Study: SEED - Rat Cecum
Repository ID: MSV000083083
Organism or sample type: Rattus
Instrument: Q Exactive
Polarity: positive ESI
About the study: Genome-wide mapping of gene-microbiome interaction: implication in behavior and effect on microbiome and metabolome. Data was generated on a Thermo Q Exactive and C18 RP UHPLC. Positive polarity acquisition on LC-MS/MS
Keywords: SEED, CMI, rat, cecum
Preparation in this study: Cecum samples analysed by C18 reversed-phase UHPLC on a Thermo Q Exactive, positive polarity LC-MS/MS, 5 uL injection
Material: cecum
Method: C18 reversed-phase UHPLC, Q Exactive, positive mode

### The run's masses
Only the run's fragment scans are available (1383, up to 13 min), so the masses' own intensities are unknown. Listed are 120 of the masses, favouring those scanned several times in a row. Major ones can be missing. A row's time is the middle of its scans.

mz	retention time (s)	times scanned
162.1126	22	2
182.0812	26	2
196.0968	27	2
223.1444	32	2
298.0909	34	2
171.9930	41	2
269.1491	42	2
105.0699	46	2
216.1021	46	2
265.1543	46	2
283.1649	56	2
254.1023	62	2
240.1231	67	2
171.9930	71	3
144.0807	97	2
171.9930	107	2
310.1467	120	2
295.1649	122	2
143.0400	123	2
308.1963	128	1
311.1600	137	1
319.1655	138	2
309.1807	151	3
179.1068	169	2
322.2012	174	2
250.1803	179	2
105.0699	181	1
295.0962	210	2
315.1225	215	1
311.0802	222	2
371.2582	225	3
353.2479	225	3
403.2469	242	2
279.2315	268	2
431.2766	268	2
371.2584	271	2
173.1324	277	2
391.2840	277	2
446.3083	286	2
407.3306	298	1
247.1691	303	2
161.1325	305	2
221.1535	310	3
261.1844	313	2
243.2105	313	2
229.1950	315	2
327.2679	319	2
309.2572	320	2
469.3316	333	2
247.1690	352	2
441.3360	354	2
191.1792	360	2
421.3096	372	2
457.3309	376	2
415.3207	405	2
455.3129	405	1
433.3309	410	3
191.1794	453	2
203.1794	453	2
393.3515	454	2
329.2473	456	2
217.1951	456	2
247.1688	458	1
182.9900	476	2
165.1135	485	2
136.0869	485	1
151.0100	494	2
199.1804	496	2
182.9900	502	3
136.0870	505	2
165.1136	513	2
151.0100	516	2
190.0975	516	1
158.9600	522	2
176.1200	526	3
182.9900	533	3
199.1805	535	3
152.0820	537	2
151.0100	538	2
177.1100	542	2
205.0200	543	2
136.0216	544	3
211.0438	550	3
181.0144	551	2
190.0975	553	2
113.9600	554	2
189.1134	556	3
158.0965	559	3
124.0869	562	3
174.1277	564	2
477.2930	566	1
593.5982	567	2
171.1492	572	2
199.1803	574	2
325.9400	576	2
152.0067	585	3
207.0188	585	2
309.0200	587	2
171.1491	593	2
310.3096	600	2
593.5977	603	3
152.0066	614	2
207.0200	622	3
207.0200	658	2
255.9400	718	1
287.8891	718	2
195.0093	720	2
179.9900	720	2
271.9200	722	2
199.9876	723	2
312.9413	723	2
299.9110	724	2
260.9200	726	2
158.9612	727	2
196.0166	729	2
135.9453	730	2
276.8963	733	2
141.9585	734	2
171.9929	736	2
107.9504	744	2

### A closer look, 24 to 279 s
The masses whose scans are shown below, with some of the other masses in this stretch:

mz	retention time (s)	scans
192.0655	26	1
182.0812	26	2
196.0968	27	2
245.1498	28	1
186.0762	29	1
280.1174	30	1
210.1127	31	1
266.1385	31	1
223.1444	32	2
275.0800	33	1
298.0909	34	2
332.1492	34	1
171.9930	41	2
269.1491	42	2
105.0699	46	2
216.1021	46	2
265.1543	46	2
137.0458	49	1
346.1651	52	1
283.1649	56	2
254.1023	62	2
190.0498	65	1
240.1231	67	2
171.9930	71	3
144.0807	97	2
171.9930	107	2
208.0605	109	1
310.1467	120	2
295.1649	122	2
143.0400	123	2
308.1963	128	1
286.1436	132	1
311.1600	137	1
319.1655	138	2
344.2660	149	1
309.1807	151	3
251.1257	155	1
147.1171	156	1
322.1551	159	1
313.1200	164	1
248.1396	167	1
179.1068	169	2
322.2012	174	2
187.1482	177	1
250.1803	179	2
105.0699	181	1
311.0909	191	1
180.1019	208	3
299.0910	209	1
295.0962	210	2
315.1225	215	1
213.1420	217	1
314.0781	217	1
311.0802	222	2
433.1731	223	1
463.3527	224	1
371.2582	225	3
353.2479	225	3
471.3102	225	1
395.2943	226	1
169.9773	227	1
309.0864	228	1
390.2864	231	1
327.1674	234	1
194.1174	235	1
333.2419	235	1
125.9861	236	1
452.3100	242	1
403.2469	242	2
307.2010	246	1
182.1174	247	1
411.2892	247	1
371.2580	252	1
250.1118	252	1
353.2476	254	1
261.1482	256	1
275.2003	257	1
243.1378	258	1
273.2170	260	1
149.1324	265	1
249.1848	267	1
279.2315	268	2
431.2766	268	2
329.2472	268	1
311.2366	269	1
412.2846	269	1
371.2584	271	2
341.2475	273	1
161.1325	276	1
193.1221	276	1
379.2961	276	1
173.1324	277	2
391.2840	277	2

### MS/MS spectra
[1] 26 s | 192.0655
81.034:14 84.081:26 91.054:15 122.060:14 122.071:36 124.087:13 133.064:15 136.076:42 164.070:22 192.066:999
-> Composition C10H10NO3+; not identified further.
Assigned peaks:
192.066: C10H10NO3+ precursor
164.070: C9H10NO2+
136.076: C8H10NO+
133.064: C9H9O+
122.060: C7H8NO+
91.054: C7H7+
81.034: C5H5O+

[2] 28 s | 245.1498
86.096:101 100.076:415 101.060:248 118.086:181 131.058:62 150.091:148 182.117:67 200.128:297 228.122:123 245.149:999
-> Composition C11H21N2O4+; not identified further. Class: Carboxylic acids and derivatives.
Assigned peaks:
245.149: C11H21N2O4+ precursor
228.122: C11H18NO4+
200.128: C10H18NO3+
182.117: C10H16NO2+
150.091: C9H12NO+
118.086: C5H12NO2+
101.060: C5H9O2+
100.076: C5H10NO+
86.096: C5H12N+

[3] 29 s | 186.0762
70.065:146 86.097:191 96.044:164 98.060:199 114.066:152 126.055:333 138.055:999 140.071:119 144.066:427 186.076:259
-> Composition C8H12NO4+; not identified further.
Assigned peaks:
186.076: C8H12NO4+ precursor
144.066: C6H10NO3+
140.071: C7H10NO2+
138.055: C7H8NO2+
126.055: C6H8NO2+
98.060: C5H8NO+
96.044: C5H6NO+
86.097: C5H12N+
70.065: C4H8N+

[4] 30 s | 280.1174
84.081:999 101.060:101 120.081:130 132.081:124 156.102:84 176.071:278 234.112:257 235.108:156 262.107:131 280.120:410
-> Composition C14H18NO5+; not identified further.
Assigned peaks:
280.120: C14H18NO5+ precursor
262.107: C14H16NO4+
234.112: C13H16NO3+
176.071: C10H10NO2+
156.102: C8H14NO2+
132.081: C9H10N+
120.081: C8H10N+
101.060: C5H9O2+
84.081: C5H10N+

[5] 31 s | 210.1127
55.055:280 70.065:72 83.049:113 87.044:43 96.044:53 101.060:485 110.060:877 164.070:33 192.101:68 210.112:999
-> Composition C11H16NO3+; not identified further.
Assigned peaks:
210.112: C11H16NO3+ precursor
192.101: C11H14NO2+
110.060: C6H8NO+
101.060: C5H9O2+
96.044: C5H6NO+
87.044: C4H7O2+
83.049: C5H7O+
70.065: C4H8N+
55.055: C4H7+

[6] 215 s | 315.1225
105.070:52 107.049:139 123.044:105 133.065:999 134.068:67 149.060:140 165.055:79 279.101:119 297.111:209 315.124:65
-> Likely formula C18H18O5 ([M+H]+, ion C18H19O5+). Class: Furanoid lignans.
Assigned peaks:
315.124: C18H19O5+ precursor
279.101: C18H15O3+
165.055: C9H9O3+
149.060: C9H9O2+
133.065: C9H9O+
123.044: C7H7O2+
107.049: C7H7O+
105.070: C8H9+
Candidates for C18H18O5 [M+H]+, with the chance of each:
5-Hydroxyenterolactone, O=C1OCC(Cc2cccc(O)c2)C1Cc1cc(O)cc(O)c1 26%
4'-Hydroxyenterolactone, O=C1OCC(Cc2ccc(O)c(O)c2)C1Cc1cccc(O)c1 10%
4-Hydroxyenterolactone, O=C1OCC(Cc2cccc(O)c2)C1Cc1ccc(O)c(O)c1 8%
6'-Hydroxyenterolactone, O=C1OCC(Cc2cc(O)ccc2O)C1Cc1cccc(O)c1 4%
6-Hydroxyenterolactone, O=C1OCC(Cc2cccc(O)c2)C1Cc1cc(O)ccc1O 4%
something else 48%

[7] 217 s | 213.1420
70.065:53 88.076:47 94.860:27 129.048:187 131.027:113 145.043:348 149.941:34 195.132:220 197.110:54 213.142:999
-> Reads as inorganic or metal-containing ion. A better scan would help confirm this.

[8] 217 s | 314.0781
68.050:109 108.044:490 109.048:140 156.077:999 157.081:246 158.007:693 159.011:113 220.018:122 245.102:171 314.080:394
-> Low-mass fragments fit 156.077 C6H10N3O2+, 108.044 C6H6NO+, 68.050 C4H6N+.

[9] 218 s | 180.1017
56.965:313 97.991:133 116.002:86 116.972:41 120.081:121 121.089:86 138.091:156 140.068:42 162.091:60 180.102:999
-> Composition C10H14NO2+; not identified further.

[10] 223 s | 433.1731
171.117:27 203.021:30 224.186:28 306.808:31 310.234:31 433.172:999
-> Tentative composition C23H26N2NaO5+.

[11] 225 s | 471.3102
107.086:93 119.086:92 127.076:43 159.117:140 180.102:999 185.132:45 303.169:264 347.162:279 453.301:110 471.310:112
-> Tentative composition C29H43O5+. Another ion of the same compound would help confirm this. Some main peaks are unassigned, so the spectrum may be mixed.

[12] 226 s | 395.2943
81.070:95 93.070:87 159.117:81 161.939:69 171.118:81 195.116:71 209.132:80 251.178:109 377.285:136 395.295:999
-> Tentative composition C27H39O2+.
Assigned peaks:
395.295: C27H39O2+ precursor
377.285: C27H37O+
209.132: C16H17+
171.118: C13H15+
159.117: C12H15+
93.070: C7H9+
81.070: C6H9+
Candidates for C27H38O2 [M+H]+, with the chance of each:
CC12CCC(O)CC1=CCC1C2CCC2(C)C1CC1C3CCCCC3=CC(=O)C12 29%
CC(C)CC#CC1=CC2CCC3C4CCC5CC(O)CCC5(C)C4CCC23C1=O 8%
CC(=O)C1CCC2C3CCC4CC(O)(c5ccccc5)CCC4(C)C3CCC12C 5%
something else 58%

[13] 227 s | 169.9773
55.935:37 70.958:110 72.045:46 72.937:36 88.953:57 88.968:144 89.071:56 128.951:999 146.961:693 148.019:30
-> Reads as inorganic or metal-containing ion.

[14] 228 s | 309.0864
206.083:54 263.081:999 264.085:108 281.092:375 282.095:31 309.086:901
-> Likely Flazin, O=C(O)c1cc2c([nH]c3ccccc32)c(-c2ccc(CO)o2)n1 (C17H12N2O4, [M+H]+).
Assigned peaks:
309.086: C17H13N2O4+ precursor
281.092: C16H13N2O3+
263.081: C16H11N2O2+
Candidates for C17H12N2O4 [M+H]+, with the chance of each:
Flazin, O=C(O)c1cc2c([nH]c3ccccc32)c(-c2ccc(CO)o2)n1 75%
something else 25%

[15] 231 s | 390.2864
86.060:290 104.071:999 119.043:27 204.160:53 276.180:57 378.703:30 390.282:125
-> Low-mass fragments fit 104.071 C4H10NO2+, 86.060 C4H8NO+. Tentative formulas, best first: C20H40NO6+ 0.08.

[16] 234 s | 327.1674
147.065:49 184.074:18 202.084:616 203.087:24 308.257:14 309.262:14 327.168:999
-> Likely formula C17H24N2O3 ([M+Na]+, ion C17H24N2NaO3+). A better scan would help confirm this.
Assigned peaks:
327.168: C17H24N2NaO3+ precursor
202.084: C10H13NNaO2+

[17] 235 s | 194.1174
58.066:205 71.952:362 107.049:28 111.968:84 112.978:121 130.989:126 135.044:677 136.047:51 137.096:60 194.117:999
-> Likely formula C11H16NO2 ([M]+, ion C11H16NO2+).
Assigned peaks:
194.117: C11H16NO2+ precursor
137.096: C9H13O+
135.044: C8H7O2+
107.049: C7H7O+
58.066: C3H8N+
Candidates for C11H16NO2 [M]+, with the chance of each:
(4-carboxyphenyl)methyl-trimethylazanium, C[N+](C)(C)Cc1ccc(C(=O)O)cc1 48%
(3-carboxyphenyl)methyl-trimethylazanium, C[N+](C)(C)Cc1cccc(C(=O)O)c1 3%
something else 49%

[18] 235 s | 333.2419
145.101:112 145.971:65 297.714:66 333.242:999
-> Tentative composition C21H33O3+.

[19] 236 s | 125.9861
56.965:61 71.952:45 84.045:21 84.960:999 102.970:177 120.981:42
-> Likely calcium adduct ion: CaC3H4NO2+.

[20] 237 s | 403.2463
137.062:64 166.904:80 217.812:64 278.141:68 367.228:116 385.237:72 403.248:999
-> Composition C24H35O5+; not identified further. A better scan would help confirm this.

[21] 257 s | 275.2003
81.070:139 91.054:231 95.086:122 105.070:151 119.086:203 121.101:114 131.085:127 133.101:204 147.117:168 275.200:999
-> Composition C18H27O2+; not identified further. Class: Fatty Acyls.
Assigned peaks:
275.200: C18H27O2+ precursor
147.117: C11H15+
133.101: C10H13+
131.085: C10H11+
121.101: C9H13+
119.086: C9H11+
105.070: C8H9+
95.086: C7H11+
91.054: C7H7+
81.070: C6H9+

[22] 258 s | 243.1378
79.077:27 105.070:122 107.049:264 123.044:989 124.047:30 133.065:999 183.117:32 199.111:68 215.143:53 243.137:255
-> Composition C16H19O2+; not identified further.
Assigned peaks:
243.137: C16H19O2+ precursor
215.143: C15H19O+
199.111: C14H15O+
133.065: C9H9O+
123.044: C7H7O2+
107.049: C7H7O+
105.070: C8H9+

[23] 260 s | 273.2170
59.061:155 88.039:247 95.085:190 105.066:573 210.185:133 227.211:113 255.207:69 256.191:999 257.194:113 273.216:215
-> Likely formula C14H28N2O3 ([M+H]+, ion C14H29N2O3+). Class: Carboxylic acids and derivatives.
Assigned peaks:
273.216: C14H29N2O3+ precursor
256.191: C14H26NO3+
255.207: C14H27N2O2+
227.211: C13H27N2O+
210.185: C13H24NO+
105.066: C3H9N2O2+
95.085: C7H11+
88.039: C3H6NO2+
59.061: C2H7N2+

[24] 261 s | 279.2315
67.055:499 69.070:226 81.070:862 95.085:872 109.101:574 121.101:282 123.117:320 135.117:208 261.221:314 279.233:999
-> Composition C18H31O2+; not identified further. Class: Fatty Acyls.
Assigned peaks:
279.233: C18H31O2+ precursor
261.221: C18H29O+
135.117: C10H15+
123.117: C9H15+
121.101: C9H13+
109.101: C8H13+
95.085: C7H11+
81.070: C6H9+
69.070: C5H9+
67.055: C5H7+

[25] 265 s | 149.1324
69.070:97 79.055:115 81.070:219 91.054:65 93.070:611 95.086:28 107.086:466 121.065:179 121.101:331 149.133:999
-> Composition C11H17+; not identified further.
Assigned peaks:
149.133: C11H17+ precursor
121.101: C9H13+
107.086: C8H11+
95.086: C7H11+
93.070: C7H9+
91.054: C7H7+
81.070: C6H9+
79.055: C6H7+
69.070: C5H9+

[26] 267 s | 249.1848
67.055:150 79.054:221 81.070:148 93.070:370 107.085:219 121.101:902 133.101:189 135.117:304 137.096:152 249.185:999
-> Composition C16H25O2+; not identified further.
Assigned peaks:
249.185: C16H25O2+ precursor
137.096: C9H13O+
135.117: C10H15+
133.101: C10H13+
121.101: C9H13+
107.085: C8H11+
93.070: C7H9+
81.070: C6H9+
79.054: C6H7+
67.055: C5H7+

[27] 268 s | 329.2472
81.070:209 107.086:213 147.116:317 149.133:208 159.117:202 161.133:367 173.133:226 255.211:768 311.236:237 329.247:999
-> Composition C22H33O2+; not identified further. Class: Steroids and steroid derivatives.
Assigned peaks:
329.247: C22H33O2+ precursor
311.236: C22H31O+
255.211: C19H27+
173.133: C13H17+
161.133: C12H17+
159.117: C12H15+
149.133: C11H17+
147.116: C11H15+
107.086: C8H11+
81.070: C6H9+

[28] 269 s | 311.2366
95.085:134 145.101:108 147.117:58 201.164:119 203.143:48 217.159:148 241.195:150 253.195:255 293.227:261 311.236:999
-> Composition C22H31O+; not identified further.
Assigned peaks:
311.236: C22H31O+ precursor
293.227: C22H29+
253.195: C19H25+
241.195: C18H25+
217.159: C15H21O+
203.143: C14H19O+
201.164: C15H21+
147.117: C11H15+
145.101: C11H13+
95.085: C7H11+

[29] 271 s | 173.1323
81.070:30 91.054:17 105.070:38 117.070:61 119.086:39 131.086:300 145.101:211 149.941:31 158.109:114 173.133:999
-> Composition C13H17+; not identified further.
Assigned peaks:
173.133: C13H17+ precursor
158.109: C12H14+•
145.101: C11H13+
131.086: C10H11+
119.086: C9H11+
117.070: C9H9+
105.070: C8H9+
91.054: C7H7+
81.070: C6H9+

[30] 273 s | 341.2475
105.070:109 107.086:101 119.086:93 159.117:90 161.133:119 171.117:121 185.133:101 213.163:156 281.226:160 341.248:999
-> Likely formula C23H36O4 ([M+H-2H2O]+, ion C23H33O2+). Class: Steroids and steroid derivatives.
Assigned peaks:
341.248: C23H33O2+ precursor
281.226: C21H29+
213.163: C16H21+
185.133: C14H17+
171.117: C13H15+
161.133: C12H17+
159.117: C12H15+
119.086: C9H11+
107.086: C8H11+
105.070: C8H9+
Candidates for C23H36O4 [M+H-2H2O]+, with the chance of each:
CC(CC(=O)O)C1CCC2C3C=CC4CC(O)CCC4(C)C3CC(O)C12C 8%
CC(CC(=O)O)C1C=CC2C3C(O)CC4CC(O)CCC4(C)C3CCC12C (in silico) 3%
something else 89%

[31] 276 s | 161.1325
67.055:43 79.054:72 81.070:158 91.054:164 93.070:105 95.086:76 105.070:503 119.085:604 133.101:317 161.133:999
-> Composition C12H17+; not identified further. May be an in-source fragment.
Assigned peaks:
161.133: C12H17+ precursor
133.101: C10H13+
119.085: C9H11+
105.070: C8H9+
95.086: C7H11+
93.070: C7H9+
91.054: C7H7+
81.070: C6H9+
79.054: C6H7+
67.055: C5H7+

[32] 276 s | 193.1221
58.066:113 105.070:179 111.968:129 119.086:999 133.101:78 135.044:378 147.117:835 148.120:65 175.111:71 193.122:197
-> Composition C12H17O2+; not identified further.
Assigned peaks:
193.122: C12H17O2+ precursor
175.111: C12H15O+
147.117: C11H15+
135.044: C8H7O2+
133.101: C10H13+
119.086: C9H11+
105.070: C8H9+

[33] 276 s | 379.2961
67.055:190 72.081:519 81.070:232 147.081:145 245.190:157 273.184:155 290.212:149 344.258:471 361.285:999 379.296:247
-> Likely formula C22H38N2O3 ([M+H]+, ion C22H39N2O3+).
Assigned peaks:
379.296: C22H39N2O3+ precursor
361.285: C22H37N2O2+
344.258: C22H34NO2+
290.212: C18H28NO2+
245.190: C17H25O+
147.081: C10H11O+
81.070: C6H9+
72.081: C4H10N+
67.055: C5H7+

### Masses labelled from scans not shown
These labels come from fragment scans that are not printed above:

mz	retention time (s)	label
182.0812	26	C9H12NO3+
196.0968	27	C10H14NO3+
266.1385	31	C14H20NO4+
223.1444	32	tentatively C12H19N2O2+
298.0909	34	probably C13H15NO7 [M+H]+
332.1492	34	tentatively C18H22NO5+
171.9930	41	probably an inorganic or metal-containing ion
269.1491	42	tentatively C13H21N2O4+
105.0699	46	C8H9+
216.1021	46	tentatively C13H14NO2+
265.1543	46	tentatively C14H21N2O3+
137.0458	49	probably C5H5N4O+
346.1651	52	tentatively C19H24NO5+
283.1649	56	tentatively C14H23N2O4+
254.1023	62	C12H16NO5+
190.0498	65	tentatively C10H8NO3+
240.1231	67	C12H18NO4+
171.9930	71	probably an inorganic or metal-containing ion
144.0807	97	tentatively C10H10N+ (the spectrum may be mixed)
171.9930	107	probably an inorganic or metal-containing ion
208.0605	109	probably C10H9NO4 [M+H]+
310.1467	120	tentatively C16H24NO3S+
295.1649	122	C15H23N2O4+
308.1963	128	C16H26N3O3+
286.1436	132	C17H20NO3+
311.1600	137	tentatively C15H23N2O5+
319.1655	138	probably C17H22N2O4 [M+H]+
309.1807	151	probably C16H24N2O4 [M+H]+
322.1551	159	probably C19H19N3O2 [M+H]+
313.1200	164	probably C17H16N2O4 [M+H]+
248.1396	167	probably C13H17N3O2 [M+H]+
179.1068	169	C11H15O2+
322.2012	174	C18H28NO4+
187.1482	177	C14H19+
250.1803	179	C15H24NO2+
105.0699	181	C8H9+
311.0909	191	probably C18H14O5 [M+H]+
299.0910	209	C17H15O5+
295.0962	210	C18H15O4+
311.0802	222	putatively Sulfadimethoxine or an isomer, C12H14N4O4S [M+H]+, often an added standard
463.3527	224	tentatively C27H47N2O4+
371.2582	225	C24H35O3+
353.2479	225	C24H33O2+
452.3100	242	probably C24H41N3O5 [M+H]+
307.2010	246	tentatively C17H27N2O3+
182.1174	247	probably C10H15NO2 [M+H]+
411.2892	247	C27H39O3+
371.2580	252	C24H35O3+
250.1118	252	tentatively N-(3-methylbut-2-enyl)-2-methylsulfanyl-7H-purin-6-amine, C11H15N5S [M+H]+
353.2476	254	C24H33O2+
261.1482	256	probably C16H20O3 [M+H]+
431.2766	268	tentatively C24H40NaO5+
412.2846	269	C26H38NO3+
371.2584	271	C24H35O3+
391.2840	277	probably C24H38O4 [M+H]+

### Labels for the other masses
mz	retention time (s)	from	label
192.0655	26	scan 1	C10H10NO3+
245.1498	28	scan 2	C11H21N2O4+
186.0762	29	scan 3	C8H12NO4+
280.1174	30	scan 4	C14H18NO5+
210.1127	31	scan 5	C11H16NO3+
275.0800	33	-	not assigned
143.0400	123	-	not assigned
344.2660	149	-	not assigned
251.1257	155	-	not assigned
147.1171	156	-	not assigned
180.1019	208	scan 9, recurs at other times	probably C10H14NO2+ (perhaps background, or a peak's tail)
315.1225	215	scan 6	probably C18H18O5 [M+H]+
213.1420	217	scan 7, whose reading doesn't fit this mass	not assigned
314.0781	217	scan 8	not assigned
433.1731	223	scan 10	tentatively C23H26N2NaO5+
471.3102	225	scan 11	tentatively C29H43O5+ (the spectrum may be mixed)
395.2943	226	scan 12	tentatively C27H39O2+
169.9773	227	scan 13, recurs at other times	probably an inorganic or metal-containing ion (perhaps background, or a peak's tail)
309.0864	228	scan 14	likely Flazin, C17H12N2O4 [M+H]+
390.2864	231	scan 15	not assigned
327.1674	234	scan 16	probably C17H24N2O3 [M+Na]+
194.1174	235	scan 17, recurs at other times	probably C11H16NO2 [M]+ (perhaps background, or a peak's tail)
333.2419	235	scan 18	tentatively C21H33O3+
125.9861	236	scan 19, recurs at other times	probably a calcium adduct ion (perhaps background, or a peak's tail)
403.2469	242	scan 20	probably C24H35O5+
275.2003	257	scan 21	C18H27O2+
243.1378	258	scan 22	C16H19O2+
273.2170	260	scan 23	probably C14H28N2O3 [M+H]+
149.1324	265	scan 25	C11H17+
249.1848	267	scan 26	C16H25O2+
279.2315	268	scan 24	C18H31O2+
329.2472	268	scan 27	C22H33O2+
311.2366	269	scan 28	C22H31O+
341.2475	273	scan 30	probably C23H36O4 [M+H-2H2O]+
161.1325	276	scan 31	C12H17+
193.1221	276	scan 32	C12H17O2+
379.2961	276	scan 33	probably C22H38N2O3 [M+H]+
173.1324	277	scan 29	C13H17+